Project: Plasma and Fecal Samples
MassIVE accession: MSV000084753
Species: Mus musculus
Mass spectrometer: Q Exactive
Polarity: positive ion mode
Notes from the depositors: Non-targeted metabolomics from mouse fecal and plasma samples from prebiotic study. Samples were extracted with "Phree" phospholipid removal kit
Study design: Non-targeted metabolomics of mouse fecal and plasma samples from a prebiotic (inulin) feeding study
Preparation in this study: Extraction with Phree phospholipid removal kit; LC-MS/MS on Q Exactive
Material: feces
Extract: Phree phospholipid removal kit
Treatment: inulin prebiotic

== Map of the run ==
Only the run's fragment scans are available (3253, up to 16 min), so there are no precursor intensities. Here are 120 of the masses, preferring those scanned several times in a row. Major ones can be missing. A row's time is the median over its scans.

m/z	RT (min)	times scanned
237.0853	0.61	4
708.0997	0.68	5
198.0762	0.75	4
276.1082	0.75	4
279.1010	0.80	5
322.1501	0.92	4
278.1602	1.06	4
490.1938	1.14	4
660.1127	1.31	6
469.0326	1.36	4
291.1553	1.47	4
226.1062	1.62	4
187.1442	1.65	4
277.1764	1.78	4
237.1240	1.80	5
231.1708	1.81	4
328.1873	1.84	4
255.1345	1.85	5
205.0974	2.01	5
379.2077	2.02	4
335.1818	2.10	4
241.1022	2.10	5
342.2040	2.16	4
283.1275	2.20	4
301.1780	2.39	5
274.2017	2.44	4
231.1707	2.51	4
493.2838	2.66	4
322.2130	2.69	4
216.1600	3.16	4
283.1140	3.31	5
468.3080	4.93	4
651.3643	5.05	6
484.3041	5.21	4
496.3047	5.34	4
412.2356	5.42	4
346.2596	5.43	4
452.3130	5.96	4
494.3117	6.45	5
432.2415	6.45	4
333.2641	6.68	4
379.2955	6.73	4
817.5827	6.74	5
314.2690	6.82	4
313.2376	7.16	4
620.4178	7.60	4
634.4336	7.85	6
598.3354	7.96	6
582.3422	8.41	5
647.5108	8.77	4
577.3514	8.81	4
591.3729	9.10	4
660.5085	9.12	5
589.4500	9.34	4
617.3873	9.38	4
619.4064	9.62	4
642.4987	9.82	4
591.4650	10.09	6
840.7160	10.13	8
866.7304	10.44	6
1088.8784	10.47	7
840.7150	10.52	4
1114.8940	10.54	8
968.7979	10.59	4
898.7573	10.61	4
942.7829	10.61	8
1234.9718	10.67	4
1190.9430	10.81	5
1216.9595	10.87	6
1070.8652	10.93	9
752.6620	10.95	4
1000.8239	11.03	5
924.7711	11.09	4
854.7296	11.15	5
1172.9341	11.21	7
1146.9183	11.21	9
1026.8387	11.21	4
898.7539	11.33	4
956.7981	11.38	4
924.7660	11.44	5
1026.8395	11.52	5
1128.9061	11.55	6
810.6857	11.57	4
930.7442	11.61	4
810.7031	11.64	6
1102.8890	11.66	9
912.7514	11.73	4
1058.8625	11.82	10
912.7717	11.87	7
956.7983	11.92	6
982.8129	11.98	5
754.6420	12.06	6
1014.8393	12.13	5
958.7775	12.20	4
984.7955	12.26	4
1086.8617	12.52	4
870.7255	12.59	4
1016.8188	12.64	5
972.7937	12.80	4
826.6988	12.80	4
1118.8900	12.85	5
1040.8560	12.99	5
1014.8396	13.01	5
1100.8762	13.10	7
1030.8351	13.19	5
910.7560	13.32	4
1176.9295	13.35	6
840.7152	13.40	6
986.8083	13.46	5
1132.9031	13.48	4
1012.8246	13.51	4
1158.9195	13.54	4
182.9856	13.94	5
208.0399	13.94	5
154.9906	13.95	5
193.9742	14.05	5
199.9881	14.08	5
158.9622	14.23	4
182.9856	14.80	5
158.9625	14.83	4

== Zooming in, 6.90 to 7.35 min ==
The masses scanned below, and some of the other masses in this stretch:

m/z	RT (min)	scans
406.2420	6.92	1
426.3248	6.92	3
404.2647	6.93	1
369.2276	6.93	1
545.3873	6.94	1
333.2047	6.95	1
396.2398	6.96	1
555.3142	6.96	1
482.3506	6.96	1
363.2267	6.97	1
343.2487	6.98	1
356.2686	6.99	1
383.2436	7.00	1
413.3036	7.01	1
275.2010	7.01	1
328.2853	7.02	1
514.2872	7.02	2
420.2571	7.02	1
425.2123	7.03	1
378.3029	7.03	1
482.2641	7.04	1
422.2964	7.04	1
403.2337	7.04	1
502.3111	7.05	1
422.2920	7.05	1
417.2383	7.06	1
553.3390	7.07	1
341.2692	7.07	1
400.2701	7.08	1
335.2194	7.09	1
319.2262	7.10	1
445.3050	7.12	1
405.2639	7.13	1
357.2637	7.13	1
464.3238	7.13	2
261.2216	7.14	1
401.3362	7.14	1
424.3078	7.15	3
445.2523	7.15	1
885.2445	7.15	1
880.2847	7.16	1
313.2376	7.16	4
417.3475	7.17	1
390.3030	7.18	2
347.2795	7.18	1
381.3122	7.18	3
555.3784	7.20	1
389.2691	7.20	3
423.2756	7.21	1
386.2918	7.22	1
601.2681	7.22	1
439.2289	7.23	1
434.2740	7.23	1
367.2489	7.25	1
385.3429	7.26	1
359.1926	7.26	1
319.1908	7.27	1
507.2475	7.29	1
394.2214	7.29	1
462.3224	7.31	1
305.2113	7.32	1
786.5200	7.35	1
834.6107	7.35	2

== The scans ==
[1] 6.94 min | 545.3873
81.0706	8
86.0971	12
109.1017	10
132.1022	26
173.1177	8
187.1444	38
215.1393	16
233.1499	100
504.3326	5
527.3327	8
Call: Low-mass fragments fit 173.1177 C9H17O3+, 132.1022 C6H14NO2+, 109.1017 C8H13+, 86.0971 C5H12N+, 81.0706 C6H9+.

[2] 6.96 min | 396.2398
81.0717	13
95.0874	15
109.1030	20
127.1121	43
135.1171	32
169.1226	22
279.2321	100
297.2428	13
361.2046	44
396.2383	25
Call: C18H38NO6S+; most likely C18H34O6S as [M+NH4]+. No structure assigned.
Fragment ions:
- 127.1121 C8H15O+
- 135.1171 C10H15+
- 169.1226 C10H17O2+
- 297.2428 C18H33O3+
- 361.2046 C18H33O5S+
- 396.2383 C18H38NO6S+ (precursor)
Ranked candidates for C18H34O6S [M+NH4]+:
- 9-(3-heptyloxiran-2-yl)-9-sulfononanoic acid, CCCCCCCC1OC1C(CCCCCCCC(=O)O)S(=O)(=O)O (0.04)
- CCCCCCCC(=O)CC(CCCCCCCC(=O)O)S(=O)(=O)O (in silico) (0.04)
- CCCCCCCC(=O)C(CCCCCCCCC(=O)O)S(=O)(=O)O (in silico) (0.03)
- none of these (0.89)

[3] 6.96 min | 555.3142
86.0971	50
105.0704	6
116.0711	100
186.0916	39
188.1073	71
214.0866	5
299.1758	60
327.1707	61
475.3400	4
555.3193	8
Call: Low-mass fragments fit 116.0711 C5H10NO2+, 105.0704 C8H9+, 86.0971 C5H12N+. Commonly read as 86.0971 (leucine or isoleucine immonium), though other structures fit.

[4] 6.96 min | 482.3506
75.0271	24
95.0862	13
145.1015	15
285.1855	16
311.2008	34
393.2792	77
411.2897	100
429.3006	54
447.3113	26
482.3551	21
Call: C27H48NO6+; most likely C27H44O6 as [M+NH4]+. No structure assigned.
Fragment ions:
- 95.0862 C7H11+
- 145.1015 C11H13+
- 393.2792 C27H37O2+
- 411.2897 C27H39O3+
- 429.3006 C27H41O4+
- 447.3113 C27H43O5+

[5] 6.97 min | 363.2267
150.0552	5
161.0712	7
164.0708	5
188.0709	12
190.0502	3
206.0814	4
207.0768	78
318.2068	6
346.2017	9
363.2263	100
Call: Neutral losses: NH3 to 346.2017. Ranked ion formulas (unconfirmed): C20H31N2O4+ 0.86. Top candidate: [M+H]+ of C20H30N2O4. Under C20H31N2O4+: assigned product ions: 346.2017 C20H28NO4+, 318.2068 C19H28NO3+, 207.0768 C10H11N2O3+, 206.0814 C11H12NO3+, 190.0502 C10H8NO3+, 188.0709 C11H10NO2+, 164.0708 C9H10NO2+, 161.0712 C9H9N2O+, 150.0552 C8H8NO2+.

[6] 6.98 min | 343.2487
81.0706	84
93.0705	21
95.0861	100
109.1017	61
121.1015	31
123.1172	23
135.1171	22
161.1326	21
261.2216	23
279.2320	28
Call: Ion formula C19H35O5+; adduct and structure open.
Fragment ions:
- 81.0706 C6H9+
- 93.0705 C7H9+
- 95.0861 C7H11+
- 109.1017 C8H13+
- 123.1172 C9H15+
- 135.1171 C10H15+
- 161.1326 C12H17+
- 261.2216 C18H29O+
- 279.2320 C18H31O2+

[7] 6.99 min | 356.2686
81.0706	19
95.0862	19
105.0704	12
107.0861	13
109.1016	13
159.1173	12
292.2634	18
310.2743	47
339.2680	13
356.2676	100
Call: Low-mass fragments fit 159.1173 C12H15+, 109.1016 C8H13+, 107.0861 C8H11+, 105.0704 C8H9+, 95.0862 C7H11+, 81.0706 C6H9+.

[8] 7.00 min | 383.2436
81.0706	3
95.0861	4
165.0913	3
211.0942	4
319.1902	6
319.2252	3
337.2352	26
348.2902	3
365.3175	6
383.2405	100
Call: Low-mass fragments fit 95.0861 C7H11+, 81.0706 C6H9+.

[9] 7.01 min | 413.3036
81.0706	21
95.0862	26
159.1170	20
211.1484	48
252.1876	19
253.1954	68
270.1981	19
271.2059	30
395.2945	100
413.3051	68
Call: Ion formula C27H41O3+; adduct and structure open.
Fragment ions:
- 81.0706 C6H9+
- 95.0862 C7H11+
- 159.1170 C12H15+
- 211.1484 C16H19+
- 252.1876 C19H24+•
- 253.1954 C19H25+
- 270.1981 C19H26O+•
- 271.2059 C19H27O+
- 395.2945 C27H39O2+
- 413.3051 C27H41O3+ (precursor)

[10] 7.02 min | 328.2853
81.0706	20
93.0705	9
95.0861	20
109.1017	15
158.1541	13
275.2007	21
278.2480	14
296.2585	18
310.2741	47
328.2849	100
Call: Ion formula C19H38NO3+; adduct and structure open.
Fragment ions:
- 81.0706 C6H9+
- 93.0705 C7H9+
- 95.0861 C7H11+
- 109.1017 C8H13+
- 158.1541 C9H20NO+
- 278.2480 C18H32NO+
- 296.2585 C18H34NO2+
- 310.2741 C19H36NO2+
- 328.2849 C19H38NO3+ (precursor)

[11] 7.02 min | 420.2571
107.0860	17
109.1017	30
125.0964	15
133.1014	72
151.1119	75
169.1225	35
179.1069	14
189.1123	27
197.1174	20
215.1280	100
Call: C20H38NO8+; most likely C20H34O8 as [M+NH4]+. No structure assigned.
Fragment ions:
- 107.0860 C8H11+
- 109.1017 C8H13+
- 125.0964 C8H13O+
- 133.1014 C10H13+
- 151.1119 C10H15O+
- 169.1225 C10H17O2+
- 179.1069 C11H15O2+
- 189.1123 C9H17O4+
- 197.1174 C11H17O3+
- 215.1280 C11H19O4+

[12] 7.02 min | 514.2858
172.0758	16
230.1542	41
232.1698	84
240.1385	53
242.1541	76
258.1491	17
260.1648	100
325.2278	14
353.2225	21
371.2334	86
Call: Tentative composition C22H44NO12+. This spectrum alone may not be enough to confirm it.
Fragment ions:
- 172.0758 C11H10NO+
- 230.1542 C15H20NO+
- 232.1698 C15H22NO+
- 240.1385 C16H18NO+
- 242.1541 C16H20NO+
- 258.1491 C16H20NO2+
- 260.1648 C16H22NO2+

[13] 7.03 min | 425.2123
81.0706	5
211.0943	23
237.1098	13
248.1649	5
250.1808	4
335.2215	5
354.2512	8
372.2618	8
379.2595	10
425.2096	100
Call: Comes out with scan 11, and together they fit one molecule, C20H34O8, as [M+NH4]+ there and [M+Na]+ here. Without that clue: Low-mass fragments fit 81.0706 C6H9+.

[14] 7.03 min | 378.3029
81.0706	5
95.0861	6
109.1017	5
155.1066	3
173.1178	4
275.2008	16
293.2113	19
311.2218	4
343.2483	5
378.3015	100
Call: Tentative composition C23H40NO3+.
Fragment ions:
- 81.0706 C6H9+
- 95.0861 C7H11+
- 109.1017 C8H13+
- 155.1066 C9H15O2+
- 173.1178 C9H17O3+
- 275.2008 C18H27O2+
- 293.2113 C18H29O3+
- 378.3015 C23H40NO3+ (precursor)

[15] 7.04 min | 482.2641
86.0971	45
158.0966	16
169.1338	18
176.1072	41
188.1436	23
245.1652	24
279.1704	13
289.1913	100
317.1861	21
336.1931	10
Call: Low-mass fragments fit 158.0966 C11H12N+, 86.0971 C5H12N+. Commonly read as 86.0971 (leucine or isoleucine immonium), though other structures fit.

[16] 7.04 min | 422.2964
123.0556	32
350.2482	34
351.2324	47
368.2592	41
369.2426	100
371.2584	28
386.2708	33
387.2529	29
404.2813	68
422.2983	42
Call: Low-mass fragments fit 123.0556 C6H7N2O+.

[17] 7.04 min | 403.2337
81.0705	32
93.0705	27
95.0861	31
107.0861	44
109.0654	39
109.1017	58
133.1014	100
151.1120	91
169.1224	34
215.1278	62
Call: Low-mass fragments fit 151.1120 C10H15O+, 133.1014 C10H13+, 109.1017 C8H13+, 109.0654 C7H9O+, 107.0861 C8H11+, 95.0861 C7H11+, 93.0705 C7H9+, 81.0705 C6H9+. Ranked ion formulas (unconfirmed): C21H31N4O4+ 0.15.

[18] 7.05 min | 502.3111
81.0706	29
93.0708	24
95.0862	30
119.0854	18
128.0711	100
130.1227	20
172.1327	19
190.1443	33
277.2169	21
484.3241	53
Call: Low-mass fragments fit 128.0711 C6H10NO2+, 119.0854 C9H11+, 95.0862 C7H11+, 93.0708 C7H9+, 81.0706 C6H9+.

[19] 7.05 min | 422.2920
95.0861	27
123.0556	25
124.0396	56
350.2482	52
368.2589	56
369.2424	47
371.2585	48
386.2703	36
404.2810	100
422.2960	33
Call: Neutral losses: H2O to 404.2810, 2 H2O to 386.2703. Ranked ion formulas (unconfirmed): C24H40NO5+ 0.89. Under C24H40NO5+: fragments: 404.2810 C24H38NO4+, 386.2703 C24H36NO3+, 369.2424 C24H33O3+, 368.2589 C24H34NO2+, 350.2482 C24H32NO+, 124.0396 C6H6NO2+, 95.0861 C7H11+.

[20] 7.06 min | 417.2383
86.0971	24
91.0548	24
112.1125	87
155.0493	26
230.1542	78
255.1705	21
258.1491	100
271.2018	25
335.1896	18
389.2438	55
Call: Neutral losses: CO to 389.2438. Ranked ion formulas (unconfirmed): C23H33N2O5+ 0.84. Top candidate: [M+H]+ of C23H32N2O5. Under C23H33N2O5+: assigned ions: 389.2438 C22H33N2O4+, 271.2018 C14H27N2O3+, 258.1491 C16H20NO2+, 255.1705 C13H23N2O3+, 230.1542 C15H20NO+, 155.0493 C11H7O+, 112.1125 C7H14N+, 91.0548 C7H7+, 86.0971 C5H12N+.

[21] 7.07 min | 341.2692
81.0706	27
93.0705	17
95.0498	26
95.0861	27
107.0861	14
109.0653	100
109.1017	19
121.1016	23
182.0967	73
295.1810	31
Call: Ion formula C20H37O4+; adduct and structure open.
Fragment ions:
- 81.0706 C6H9+
- 93.0705 C7H9+
- 95.0498 C6H7O+
- 95.0861 C7H11+
- 107.0861 C8H11+
- 109.0653 C7H9O+
- 109.1017 C8H13+

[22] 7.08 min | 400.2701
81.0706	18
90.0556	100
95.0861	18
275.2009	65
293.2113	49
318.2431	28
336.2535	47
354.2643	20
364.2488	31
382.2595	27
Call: C21H38NO6+; most likely C21H37NO6 as [M+H]+. No structure assigned.
Fragment ions:
- 81.0706 C6H9+
- 90.0556 C3H8NO2+
- 95.0861 C7H11+
- 275.2009 C18H27O2+
- 293.2113 C18H29O3+
- 318.2431 C20H32NO2+
- 336.2535 C20H34NO3+
- 354.2643 C20H36NO4+
- 364.2488 C21H34NO4+
- 382.2595 C21H36NO5+
Ranked candidates for C21H37NO6 [M+H]+:
- CC(NC(=O)CCCCCCCC1OC1CCCCCCCC(=O)O)C(=O)O (in silico) (0.10)
- none of these (0.90)

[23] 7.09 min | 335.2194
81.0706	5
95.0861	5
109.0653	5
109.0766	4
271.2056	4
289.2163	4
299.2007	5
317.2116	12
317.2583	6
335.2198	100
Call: Ion formula C18H32NaO4+; adduct and structure open. Another ion of the same compound would help confirm this.
Fragment ions:
- 81.0706 C6H9+
- 95.0861 C7H11+
- 109.0653 C7H9O+
- 335.2198 C18H32NaO4+ (precursor)

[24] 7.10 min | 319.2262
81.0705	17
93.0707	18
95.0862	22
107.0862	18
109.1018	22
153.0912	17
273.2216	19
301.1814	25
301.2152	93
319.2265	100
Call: Ion formula C20H31O3+; adduct and structure open.
Fragment ions:
- 81.0705 C6H9+
- 93.0707 C7H9+
- 95.0862 C7H11+
- 107.0862 C8H11+
- 109.1018 C8H13+
- 153.0912 C9H13O2+
- 273.2216 C19H29O+
- 319.2265 C20H31O3+ (precursor)

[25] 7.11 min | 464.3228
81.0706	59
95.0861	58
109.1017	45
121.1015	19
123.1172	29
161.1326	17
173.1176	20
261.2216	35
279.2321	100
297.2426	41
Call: C23H46NO8+; most likely C23H42O8 as [M+NH4]+. No structure assigned.
Fragment ions:
- 81.0706 C6H9+
- 95.0861 C7H11+
- 109.1017 C8H13+
- 123.1172 C9H15+
- 161.1326 C12H17+
- 173.1176 C9H17O3+
- 297.2426 C18H33O3+

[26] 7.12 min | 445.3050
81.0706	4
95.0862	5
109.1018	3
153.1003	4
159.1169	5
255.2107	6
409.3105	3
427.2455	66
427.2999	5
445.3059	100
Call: Ion formula C24H42N2NaO4+; adduct and structure open. Another ion of the same compound would help confirm this.

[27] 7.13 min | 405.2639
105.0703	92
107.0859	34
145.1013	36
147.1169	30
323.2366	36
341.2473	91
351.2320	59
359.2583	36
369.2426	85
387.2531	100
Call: Level 3: related to the [M+H-H2O]+ ion of cholic acid, CC(CCC(=O)O)C1CCC2C3C(O)CC4CC(O)CCC4(C)C3CC(O)C12C, with +O -H2 (+13.9793 Da). That gives C24H37O5+. The link is tentative.
Fragment ions:
- 105.0703 C8H9+
- 107.0859 C8H11+
- 145.1013 C11H13+
- 147.1169 C11H15+
- 323.2366 C23H31O+
- 351.2320 C24H31O2+
- 369.2426 C24H33O3+
- 387.2531 C24H35O4+

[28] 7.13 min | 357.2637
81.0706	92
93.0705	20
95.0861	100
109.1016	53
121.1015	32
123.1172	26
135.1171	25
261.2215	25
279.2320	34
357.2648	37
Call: C20H37O5+; most likely C20H36O5 as [M+H]+. No structure assigned.
Fragment ions:
- 81.0706 C6H9+
- 93.0705 C7H9+
- 95.0861 C7H11+
- 109.1016 C8H13+
- 123.1172 C9H15+
- 135.1171 C10H15+
- 261.2215 C18H29O+
- 279.2320 C18H31O2+
- 357.2648 C20H37O5+ (precursor)

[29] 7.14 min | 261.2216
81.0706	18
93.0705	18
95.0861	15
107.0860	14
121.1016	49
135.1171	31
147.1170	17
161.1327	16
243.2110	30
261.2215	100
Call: Ion formula C18H29O+; adduct and structure open.
Fragment ions:
- 81.0706 C6H9+
- 93.0705 C7H9+
- 95.0861 C7H11+
- 107.0860 C8H11+
- 135.1171 C10H15+
- 147.1170 C11H15+
- 161.1327 C12H17+
- 243.2110 C18H27+
- 261.2215 C18H29O+ (precursor)

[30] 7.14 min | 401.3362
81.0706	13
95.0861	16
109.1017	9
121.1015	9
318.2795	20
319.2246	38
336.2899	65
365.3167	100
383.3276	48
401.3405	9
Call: Ion formula C22H45N2O4+; adduct and structure open.
Fragment ions:
- 81.0706 C6H9+
- 95.0861 C7H11+
- 109.1017 C8H13+
- 318.2795 C21H36NO+
- 336.2899 C21H38NO2+
- 365.3167 C22H41N2O2+
- 383.3276 C22H43N2O3+
- 401.3405 C22H45N2O4+ (precursor)

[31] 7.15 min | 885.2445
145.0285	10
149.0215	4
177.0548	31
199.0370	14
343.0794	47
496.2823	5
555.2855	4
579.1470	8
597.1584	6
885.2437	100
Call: [M+Na]+ of C40H46O21; a weak lead is COc1cc(C=CC(=O)OCC2OC(COC(C)=O)(OC3OC(COC(C)=O)C(O)C(OC(C)=O)C3OC(C)=O)C(OC(=O)C=Cc3ccc(O)c(OC)c3)C2O)ccc1O or something close to it.
Fragment ions:
- 145.0285 C9H5O2+
- 149.0215 C6H6NaO3+
- 177.0548 C10H9O3+
- 199.0370 C10H8NaO3+
- 343.0794 C16H16NaO7+
- 579.1470 C28H28NaO12+
- 597.1584 C28H30NaO13+
- 885.2437 C40H46NaO21+ (precursor)

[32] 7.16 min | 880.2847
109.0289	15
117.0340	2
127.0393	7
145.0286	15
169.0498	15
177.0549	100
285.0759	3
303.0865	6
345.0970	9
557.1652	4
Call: [M+NH4]+ of C40H46O21; a weak lead is COc1cc(C=CC(=O)OCC2OC(COC(C)=O)(OC3OC(COC(C)=O)C(O)C(OC(C)=O)C3OC(C)=O)C(OC(=O)C=Cc3ccc(O)c(OC)c3)C2O)ccc1O or something close to it.
Fragment ions:
- 109.0289 C6H5O2+
- 127.0393 C6H7O3+
- 145.0286 C9H5O2+
- 169.0498 C8H9O4+
- 177.0549 C10H9O3+
- 303.0865 C16H15O6+
- 345.0970 C18H17O7+

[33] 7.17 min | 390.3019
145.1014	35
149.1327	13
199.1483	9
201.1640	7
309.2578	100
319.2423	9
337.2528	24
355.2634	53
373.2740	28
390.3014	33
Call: Ion formula C24H40NO3+; adduct and structure open.
Fragment ions:
- 145.1014 C11H13+
- 149.1327 C11H17+
- 199.1483 C15H19+
- 201.1640 C15H21+
- 309.2578 C23H33+
- 319.2423 C24H31+
- 337.2528 C24H33O+
- 355.2634 C24H35O2+
- 373.2740 C24H37O3+
- 390.3014 C24H40NO3+ (precursor)
Ranked candidates:
- CC(CCC(=O)O)C1CCC2C3=CCC4CCCCC4(C)C3CC(=O)C21C as [M+NH4]+ (in silico) (0.07)
- CC(CCC(=O)O)C1CCC2C3CCC4CC(N)CCC4(C)C3CC(=O)C12C as [M+H]+ (in silico) (0.03)
- none of these (0.90)

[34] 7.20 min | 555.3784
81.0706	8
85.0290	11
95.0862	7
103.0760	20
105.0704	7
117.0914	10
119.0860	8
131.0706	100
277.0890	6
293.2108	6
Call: Low-mass fragments fit 131.0706 C6H11O3+, 119.0860 C9H11+, 117.0914 C6H13O2+, 105.0704 C8H9+, 103.0760 C5H11O2+, 95.0862 C7H11+, 85.0290 C4H5O2+, 81.0706 C6H9+. Ranked ion formulas (unconfirmed): C33H51N2O5+ 0.21.

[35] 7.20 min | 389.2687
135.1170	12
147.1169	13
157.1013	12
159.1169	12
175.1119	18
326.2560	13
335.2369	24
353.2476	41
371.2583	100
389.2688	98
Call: Ion formula C24H37O4+; adduct and structure open. This scan alone may not settle the call.
Fragment ions:
- 135.1170 C10H15+
- 147.1169 C11H15+
- 157.1013 C12H13+
- 159.1169 C12H15+
- 175.1119 C12H15O+
- 335.2369 C24H31O+
- 353.2476 C24H33O2+
- 371.2583 C24H35O3+
- 389.2688 C24H37O4+ (precursor)

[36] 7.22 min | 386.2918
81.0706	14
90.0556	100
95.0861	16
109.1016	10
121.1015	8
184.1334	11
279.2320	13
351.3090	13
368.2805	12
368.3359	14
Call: A weak lead: FA 18:1;O2 amide of alanine, C21H39NO5, [M+H]+.
Fragment ions:
- 81.0706 C6H9+
- 90.0556 C3H8NO2+
- 95.0861 C7H11+
- 109.1016 C8H13+
- 184.1334 C10H18NO2+
- 279.2320 C18H31O2+
- 368.2805 C21H38NO4+

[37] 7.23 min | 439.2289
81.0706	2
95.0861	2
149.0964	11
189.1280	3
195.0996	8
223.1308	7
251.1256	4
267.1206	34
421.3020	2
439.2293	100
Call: C21H36NaO8+; most likely C21H36O8 as [M+Na]+. No structure assigned.
Fragment ions:
- 81.0706 C6H9+
- 95.0861 C7H11+
- 149.0964 C10H13O+
- 189.1280 C13H17O+
- 195.0996 C9H16NaO3+
- 223.1308 C11H20NaO3+
- 251.1256 C12H20NaO4+
- 267.1206 C12H20NaO5+
- 439.2293 C21H36NaO8+ (precursor)

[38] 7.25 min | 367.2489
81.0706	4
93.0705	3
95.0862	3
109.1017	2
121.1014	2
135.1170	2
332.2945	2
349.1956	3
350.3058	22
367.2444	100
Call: Low-mass fragments fit 135.1170 C10H15+, 109.1017 C8H13+, 95.0862 C7H11+, 93.0705 C7H9+, 81.0706 C6H9+.

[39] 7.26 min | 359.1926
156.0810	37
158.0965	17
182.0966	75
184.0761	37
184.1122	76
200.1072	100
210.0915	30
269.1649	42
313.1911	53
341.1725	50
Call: Low-mass fragments fit 158.0965 C11H12N+, 156.0810 C11H10N+. Ranked ion formulas (unconfirmed): C21H25F2N2O+ 0.09.

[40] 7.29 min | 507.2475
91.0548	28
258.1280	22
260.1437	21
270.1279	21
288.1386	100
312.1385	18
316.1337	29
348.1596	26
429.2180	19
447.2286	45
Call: Neutral losses: C2H4O2 to 447.2286. Low-mass fragments fit 91.0548 C7H7+. Commonly read as 91.0548 (benzyl or tropylium), though other structures fit. Ranked ion formulas (unconfirmed): C29H35N2O6+ 0.24.

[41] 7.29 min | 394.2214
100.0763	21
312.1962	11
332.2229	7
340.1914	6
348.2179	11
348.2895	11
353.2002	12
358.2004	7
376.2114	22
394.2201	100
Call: Neutral losses: H2O to 376.2114, 2 H2O to 358.2004, 3 H2O to 340.1914. Low-mass fragments fit 100.0763 C5H10NO+.

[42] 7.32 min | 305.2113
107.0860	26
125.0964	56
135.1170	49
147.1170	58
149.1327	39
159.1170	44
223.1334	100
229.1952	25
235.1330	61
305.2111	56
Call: Ion formula C19H29O3+; adduct and structure open.
Fragment ions:
- 107.0860 C8H11+
- 125.0964 C8H13O+
- 135.1170 C10H15+
- 147.1170 C11H15+
- 149.1327 C11H17+
- 159.1170 C12H15+
- 223.1334 C13H19O3+
- 229.1952 C17H25+
- 235.1330 C14H19O3+
- 305.2111 C19H29O3+ (precursor)

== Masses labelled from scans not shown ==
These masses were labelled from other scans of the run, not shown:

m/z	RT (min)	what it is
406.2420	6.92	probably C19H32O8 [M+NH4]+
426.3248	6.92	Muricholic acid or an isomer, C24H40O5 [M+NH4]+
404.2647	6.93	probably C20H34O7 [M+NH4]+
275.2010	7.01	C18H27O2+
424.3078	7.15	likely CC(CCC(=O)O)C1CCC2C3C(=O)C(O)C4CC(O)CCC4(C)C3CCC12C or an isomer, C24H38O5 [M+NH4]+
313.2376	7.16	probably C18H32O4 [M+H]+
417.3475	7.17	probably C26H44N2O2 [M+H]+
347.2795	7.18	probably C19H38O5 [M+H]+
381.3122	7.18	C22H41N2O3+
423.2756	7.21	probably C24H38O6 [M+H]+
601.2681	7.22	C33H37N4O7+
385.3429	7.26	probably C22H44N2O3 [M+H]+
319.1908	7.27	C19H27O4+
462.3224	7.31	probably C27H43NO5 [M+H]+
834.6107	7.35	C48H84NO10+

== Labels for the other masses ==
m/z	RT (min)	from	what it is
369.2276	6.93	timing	probably [M+H-H2O]+ of the molecule that gives 404.2647 (C20H34O7)
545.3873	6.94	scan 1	no label
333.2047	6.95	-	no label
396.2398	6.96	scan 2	probably C18H34O6S [M+NH4]+
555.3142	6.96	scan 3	no label
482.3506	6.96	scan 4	probably C27H44O6 [M+NH4]+
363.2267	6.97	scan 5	no label
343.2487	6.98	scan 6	C19H35O5+
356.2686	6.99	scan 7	no label
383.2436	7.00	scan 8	no label
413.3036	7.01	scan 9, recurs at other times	C27H41O3+ (perhaps background, or a peak's tail)
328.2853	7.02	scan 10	C19H38NO3+
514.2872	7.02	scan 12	tentatively C22H44NO12+
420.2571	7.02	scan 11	probably C20H34O8 [M+NH4]+
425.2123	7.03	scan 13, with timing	probably [M+Na]+ of the molecule that gives 420.2571 (C20H34O8)
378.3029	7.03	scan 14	tentatively C23H40NO3+
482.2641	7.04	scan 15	no label
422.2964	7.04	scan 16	no label
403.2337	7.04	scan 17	no label
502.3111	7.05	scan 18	no label
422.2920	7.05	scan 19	no label
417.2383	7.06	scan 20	no label
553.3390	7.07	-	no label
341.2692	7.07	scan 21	C20H37O4+
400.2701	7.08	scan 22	probably C21H37NO6 [M+H]+
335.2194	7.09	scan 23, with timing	probably [M+Na]+ of the molecule that gives 313.2376 (C18H32O4)
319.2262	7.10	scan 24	C20H31O3+
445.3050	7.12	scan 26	probably C24H42N2NaO4+
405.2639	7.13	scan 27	C24H37O5+
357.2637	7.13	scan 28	probably C20H36O5 [M+H]+
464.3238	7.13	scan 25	probably C23H42O8 [M+NH4]+
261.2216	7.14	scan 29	C18H29O+
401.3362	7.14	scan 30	C22H45N2O4+
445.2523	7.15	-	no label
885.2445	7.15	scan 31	tentatively COc1cc(C=CC(=O)OCC2OC(COC(C)=O)(OC3OC(COC(C)=O)C(O)C(OC(C)=O)C3OC(C)=O)C(OC(=O)C=Cc3ccc(O)c(OC)c3)C2O)ccc1O or an isomer, C40H46O21 [M+Na]+
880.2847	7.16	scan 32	tentatively COc1cc(C=CC(=O)OCC2OC(COC(C)=O)(OC3OC(COC(C)=O)C(O)C(OC(C)=O)C3OC(C)=O)C(OC(=O)C=Cc3ccc(O)c(OC)c3)C2O)ccc1O or an isomer, C40H46O21 [M+NH4]+
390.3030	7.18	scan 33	C24H40NO3+
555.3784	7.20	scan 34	no label
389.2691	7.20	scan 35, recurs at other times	probably C24H37O4+ (perhaps background, or a peak's tail)
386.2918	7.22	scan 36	tentatively FA 18:1;O2 amide of alanine, C21H39NO5 [M+H]+
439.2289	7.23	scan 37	probably C21H36O8 [M+Na]+
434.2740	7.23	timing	probably [M+NH4]+ of the molecule that gives 439.2289 (C21H36O8)
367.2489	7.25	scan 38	no label
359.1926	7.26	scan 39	no label
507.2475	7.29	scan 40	no label
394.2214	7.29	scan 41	no label
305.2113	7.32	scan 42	C19H29O3+
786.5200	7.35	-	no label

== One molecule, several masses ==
- At 6.93 min, 2 masses probably come from one molecule, C20H34O7: 404.2647 [M+NH4]+ and 369.2276 [M+H-H2O]+.
- At 7.02 min, 2 masses probably come from one molecule, C20H34O8: 420.2571 [M+NH4]+ and 425.2123 [M+Na]+.
- At 7.16 min, 2 masses probably come from one molecule, C18H32O4: 313.2376 [M+H]+ and 335.2194 [M+Na]+.
- At 7.23 min, 2 masses probably come from one molecule, C21H36O8: 439.2289 [M+Na]+ and 434.2740 [M+NH4]+.